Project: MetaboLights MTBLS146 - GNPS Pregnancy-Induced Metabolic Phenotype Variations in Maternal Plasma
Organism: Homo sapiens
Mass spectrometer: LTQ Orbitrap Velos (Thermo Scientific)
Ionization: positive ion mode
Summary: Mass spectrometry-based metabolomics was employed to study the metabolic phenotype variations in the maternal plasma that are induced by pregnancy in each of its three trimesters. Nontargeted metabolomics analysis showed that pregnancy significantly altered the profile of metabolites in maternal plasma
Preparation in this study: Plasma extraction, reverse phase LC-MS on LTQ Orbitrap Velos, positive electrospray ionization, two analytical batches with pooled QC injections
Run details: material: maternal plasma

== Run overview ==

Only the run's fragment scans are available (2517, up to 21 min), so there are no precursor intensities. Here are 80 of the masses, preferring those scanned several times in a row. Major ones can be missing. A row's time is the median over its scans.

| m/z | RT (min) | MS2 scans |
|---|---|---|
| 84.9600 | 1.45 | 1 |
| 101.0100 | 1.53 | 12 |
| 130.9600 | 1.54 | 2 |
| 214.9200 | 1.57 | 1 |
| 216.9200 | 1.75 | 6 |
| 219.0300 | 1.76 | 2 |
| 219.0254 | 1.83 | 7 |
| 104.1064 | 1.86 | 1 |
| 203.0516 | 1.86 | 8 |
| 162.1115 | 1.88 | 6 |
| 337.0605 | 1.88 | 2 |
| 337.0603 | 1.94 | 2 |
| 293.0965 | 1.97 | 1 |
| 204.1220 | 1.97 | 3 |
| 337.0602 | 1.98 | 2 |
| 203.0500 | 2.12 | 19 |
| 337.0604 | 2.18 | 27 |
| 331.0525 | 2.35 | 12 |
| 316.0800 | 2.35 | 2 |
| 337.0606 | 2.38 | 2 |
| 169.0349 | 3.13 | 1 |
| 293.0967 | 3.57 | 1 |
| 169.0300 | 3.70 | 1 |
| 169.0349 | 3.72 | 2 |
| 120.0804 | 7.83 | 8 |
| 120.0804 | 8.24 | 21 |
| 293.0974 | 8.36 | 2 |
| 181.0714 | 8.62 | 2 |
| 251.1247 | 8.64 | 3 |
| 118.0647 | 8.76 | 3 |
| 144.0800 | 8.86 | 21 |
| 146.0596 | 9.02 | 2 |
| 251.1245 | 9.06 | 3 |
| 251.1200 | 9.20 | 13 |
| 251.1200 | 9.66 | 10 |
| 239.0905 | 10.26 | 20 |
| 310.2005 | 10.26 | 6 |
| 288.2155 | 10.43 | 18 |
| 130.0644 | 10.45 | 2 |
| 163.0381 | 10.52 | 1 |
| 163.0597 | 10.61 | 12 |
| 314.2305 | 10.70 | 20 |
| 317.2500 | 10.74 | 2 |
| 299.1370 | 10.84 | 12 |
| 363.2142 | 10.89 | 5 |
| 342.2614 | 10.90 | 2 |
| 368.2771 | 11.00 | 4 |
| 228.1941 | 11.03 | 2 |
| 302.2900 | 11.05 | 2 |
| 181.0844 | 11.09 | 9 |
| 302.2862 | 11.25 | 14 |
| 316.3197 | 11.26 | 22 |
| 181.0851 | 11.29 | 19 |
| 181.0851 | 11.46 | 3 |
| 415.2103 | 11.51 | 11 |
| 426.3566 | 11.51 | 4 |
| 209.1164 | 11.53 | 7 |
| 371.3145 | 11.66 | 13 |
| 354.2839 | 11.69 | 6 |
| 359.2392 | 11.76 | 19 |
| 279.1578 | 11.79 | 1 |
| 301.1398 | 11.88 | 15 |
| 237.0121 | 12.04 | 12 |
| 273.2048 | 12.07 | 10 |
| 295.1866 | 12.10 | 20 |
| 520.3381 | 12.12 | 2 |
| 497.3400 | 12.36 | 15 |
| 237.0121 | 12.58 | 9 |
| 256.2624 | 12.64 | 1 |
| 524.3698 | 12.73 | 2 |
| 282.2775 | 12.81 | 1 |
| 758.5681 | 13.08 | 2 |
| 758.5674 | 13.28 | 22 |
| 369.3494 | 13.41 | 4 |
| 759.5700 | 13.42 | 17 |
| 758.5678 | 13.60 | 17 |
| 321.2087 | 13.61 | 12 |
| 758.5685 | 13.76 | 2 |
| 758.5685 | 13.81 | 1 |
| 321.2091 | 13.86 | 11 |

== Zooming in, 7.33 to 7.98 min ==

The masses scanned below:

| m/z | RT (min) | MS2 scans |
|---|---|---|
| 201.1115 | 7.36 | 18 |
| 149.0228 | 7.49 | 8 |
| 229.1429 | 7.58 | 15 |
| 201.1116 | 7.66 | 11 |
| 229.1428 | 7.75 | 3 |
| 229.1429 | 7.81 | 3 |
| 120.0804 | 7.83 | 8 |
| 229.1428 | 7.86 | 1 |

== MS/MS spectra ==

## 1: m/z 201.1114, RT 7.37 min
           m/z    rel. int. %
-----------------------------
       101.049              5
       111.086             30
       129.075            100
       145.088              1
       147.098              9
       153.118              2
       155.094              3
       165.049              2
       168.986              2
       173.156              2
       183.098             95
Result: Best ion formula, uncertain: C10H17O4+. This scan alone may not settle the call. Some main peaks are unassigned, so the spectrum may be mixed.

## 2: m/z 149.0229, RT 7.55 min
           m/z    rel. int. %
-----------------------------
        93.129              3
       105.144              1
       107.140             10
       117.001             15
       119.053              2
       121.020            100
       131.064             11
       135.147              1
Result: Best ion formula, uncertain: C8H5O3+. This scan alone may not settle the call. Some main peaks are unassigned, so the spectrum may be mixed.

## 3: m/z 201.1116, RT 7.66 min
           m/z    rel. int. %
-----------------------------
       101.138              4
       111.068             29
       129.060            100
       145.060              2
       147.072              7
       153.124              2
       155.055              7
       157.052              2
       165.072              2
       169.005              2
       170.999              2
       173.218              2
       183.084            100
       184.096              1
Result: Best ion formula, uncertain: C10H17O4+. This scan alone may not settle the call. Some main peaks are unassigned, so the spectrum may be mixed.

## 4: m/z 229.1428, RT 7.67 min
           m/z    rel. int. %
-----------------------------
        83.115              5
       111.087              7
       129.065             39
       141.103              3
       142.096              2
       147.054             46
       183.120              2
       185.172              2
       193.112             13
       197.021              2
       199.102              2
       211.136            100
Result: Best ion formula, uncertain: C12H21O4+. This scan alone may not settle the call.

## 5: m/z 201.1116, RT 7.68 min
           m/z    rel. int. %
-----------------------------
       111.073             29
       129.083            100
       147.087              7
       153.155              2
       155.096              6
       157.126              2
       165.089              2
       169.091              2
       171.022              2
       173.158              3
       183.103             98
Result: Best ion formula, uncertain: C10H17O4+. This scan alone may not settle the call. Some main peaks are unassigned, so the spectrum may be mixed.

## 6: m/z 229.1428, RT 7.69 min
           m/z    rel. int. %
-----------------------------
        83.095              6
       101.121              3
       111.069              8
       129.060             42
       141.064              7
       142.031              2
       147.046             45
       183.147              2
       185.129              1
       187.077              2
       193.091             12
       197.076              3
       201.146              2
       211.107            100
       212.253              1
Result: Best ion formula, uncertain: C12H21O4+. This scan alone may not settle the call. Some main peaks are unassigned, so the spectrum may be mixed.

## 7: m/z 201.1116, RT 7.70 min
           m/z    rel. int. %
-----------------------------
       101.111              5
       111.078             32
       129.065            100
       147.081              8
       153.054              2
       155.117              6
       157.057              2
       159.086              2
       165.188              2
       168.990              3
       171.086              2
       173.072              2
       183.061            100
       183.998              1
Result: Best ion formula, uncertain: C10H17O4+. This scan alone may not settle the call. Some main peaks are unassigned, so the spectrum may be mixed.

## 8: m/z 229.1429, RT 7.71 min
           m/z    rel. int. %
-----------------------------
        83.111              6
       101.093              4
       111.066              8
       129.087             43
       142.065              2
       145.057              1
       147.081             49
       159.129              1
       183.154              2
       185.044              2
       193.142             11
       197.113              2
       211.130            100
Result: Best ion formula, uncertain: C12H21O4+. This scan alone may not settle the call.

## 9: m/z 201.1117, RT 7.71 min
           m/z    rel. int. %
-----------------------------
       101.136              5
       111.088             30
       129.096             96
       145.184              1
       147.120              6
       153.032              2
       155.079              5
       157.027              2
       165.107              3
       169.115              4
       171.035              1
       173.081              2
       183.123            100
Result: Best ion formula, uncertain: C10H17O4+. This scan alone may not settle the call. Some main peaks are unassigned, so the spectrum may be mixed.

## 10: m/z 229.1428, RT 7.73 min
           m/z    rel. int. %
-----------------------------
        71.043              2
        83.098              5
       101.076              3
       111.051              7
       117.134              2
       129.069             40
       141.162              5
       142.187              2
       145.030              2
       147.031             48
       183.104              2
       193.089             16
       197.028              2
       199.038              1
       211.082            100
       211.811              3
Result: Best ion formula, uncertain: C12H21O4+. This scan alone may not settle the call. Some main peaks are unassigned, so the spectrum may be mixed.

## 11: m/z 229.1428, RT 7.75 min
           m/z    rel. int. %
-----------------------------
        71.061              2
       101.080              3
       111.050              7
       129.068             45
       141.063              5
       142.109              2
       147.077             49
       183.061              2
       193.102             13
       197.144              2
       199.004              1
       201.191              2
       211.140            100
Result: Best ion formula, uncertain: C12H21O4+. This scan alone may not settle the call. Some main peaks are unassigned, so the spectrum may be mixed.

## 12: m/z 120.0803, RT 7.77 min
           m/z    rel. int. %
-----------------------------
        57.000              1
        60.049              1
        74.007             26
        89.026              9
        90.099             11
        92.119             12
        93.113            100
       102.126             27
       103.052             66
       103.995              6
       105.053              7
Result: Composition C8H10N+; not identified further. This scan alone may not settle the call. Some main peaks are unassigned, so the spectrum may be mixed.

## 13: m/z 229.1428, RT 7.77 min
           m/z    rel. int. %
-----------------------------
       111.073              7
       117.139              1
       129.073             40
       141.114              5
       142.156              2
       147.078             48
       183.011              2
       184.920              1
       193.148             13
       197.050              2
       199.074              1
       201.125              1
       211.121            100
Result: Composition C12H21O4+; not identified further. This scan alone may not settle the call. Some main peaks are unassigned, so the spectrum may be mixed.

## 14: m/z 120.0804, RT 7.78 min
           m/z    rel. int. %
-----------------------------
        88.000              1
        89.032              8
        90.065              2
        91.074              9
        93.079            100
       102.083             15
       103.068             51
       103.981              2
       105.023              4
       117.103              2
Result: Best ion formula, uncertain: C8H10N+. This scan alone may not settle the call. Some main peaks are unassigned, so the spectrum may be mixed.

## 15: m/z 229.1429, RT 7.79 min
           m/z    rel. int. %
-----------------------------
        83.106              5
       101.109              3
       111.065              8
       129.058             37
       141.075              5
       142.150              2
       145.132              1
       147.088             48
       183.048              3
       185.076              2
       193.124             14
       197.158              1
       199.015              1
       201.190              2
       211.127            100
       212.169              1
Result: Best ion formula, uncertain: C12H21O4+. This scan alone may not settle the call. Some main peaks are unassigned, so the spectrum may be mixed.

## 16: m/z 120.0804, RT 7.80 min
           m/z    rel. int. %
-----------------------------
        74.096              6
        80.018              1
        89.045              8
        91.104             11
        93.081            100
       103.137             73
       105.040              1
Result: Best ion formula, uncertain: C8H10N+. This scan alone may not settle the call. Some main peaks are unassigned, so the spectrum may be mixed.

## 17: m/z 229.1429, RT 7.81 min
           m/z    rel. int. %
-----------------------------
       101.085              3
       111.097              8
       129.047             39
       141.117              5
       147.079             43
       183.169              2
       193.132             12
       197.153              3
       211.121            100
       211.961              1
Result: Best ion formula, uncertain: C12H21O4+. This scan alone may not settle the call. Some main peaks are unassigned, so the spectrum may be mixed.

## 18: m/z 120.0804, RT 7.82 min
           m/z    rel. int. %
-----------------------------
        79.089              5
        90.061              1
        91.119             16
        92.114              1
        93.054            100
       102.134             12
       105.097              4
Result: Best ion formula, uncertain: C8H10N+. This scan alone may not settle the call. Some main peaks are unassigned, so the spectrum may be mixed.

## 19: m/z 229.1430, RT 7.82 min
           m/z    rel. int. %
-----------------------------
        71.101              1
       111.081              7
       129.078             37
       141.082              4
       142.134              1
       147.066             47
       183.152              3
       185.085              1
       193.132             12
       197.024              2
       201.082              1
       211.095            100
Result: Composition C12H21O4+; not identified further. This scan alone may not settle the call. Some main peaks are unassigned, so the spectrum may be mixed.

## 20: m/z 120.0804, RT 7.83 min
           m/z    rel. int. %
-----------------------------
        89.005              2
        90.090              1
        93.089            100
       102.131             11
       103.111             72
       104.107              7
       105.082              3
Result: Composition C8H10N+; not identified further. This scan alone may not settle the call. Some main peaks are unassigned, so the spectrum may be mixed.

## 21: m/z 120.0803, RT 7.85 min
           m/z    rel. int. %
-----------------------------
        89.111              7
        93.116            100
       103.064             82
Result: Best ion formula, uncertain: C8H10N+. Some main peaks are unassigned, so the spectrum may be mixed.

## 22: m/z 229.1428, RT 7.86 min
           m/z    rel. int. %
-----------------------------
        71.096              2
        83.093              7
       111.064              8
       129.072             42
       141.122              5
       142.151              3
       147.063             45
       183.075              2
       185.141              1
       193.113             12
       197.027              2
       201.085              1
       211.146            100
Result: Best ion formula, uncertain: C12H21O4+. This scan alone may not settle the call. Some main peaks are unassigned, so the spectrum may be mixed.

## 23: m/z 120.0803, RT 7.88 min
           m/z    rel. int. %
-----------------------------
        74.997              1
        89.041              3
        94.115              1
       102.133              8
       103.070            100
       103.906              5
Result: Best ion formula, uncertain: C8H10N+. This scan alone may not settle the call. Some main peaks are unassigned, so the spectrum may be mixed.

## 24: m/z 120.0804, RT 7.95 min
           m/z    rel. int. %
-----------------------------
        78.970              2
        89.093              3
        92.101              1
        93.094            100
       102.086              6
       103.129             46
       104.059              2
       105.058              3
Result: Composition C8H10N+; not identified further. This scan alone may not settle the call. Some main peaks are unassigned, so the spectrum may be mixed.

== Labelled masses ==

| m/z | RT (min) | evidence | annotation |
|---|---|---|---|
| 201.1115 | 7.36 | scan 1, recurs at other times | tentatively C10H17O4+ (the spectrum may be mixed) (perhaps background, or a peak's tail) |
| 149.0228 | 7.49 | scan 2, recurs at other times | tentatively C8H5O3+ (the spectrum may be mixed) (perhaps background, or a peak's tail) |
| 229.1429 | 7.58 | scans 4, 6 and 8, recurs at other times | tentatively C12H21O4+ (perhaps background, or a peak's tail) |
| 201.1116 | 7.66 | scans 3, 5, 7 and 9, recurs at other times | tentatively C10H17O4+ (the spectrum may be mixed) (perhaps background, or a peak's tail) |
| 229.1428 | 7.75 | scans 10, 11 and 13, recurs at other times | tentatively C12H21O4+ (the spectrum may be mixed) (perhaps background, or a peak's tail) |
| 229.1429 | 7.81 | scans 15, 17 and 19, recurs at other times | tentatively C12H21O4+ (the spectrum may be mixed) (perhaps background, or a peak's tail) |
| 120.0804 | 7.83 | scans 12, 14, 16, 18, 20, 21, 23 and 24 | probably C8H10N+ (the spectrum may be mixed) |
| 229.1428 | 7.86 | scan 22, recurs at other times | tentatively C12H21O4+ (the spectrum may be mixed) (perhaps background, or a peak's tail) |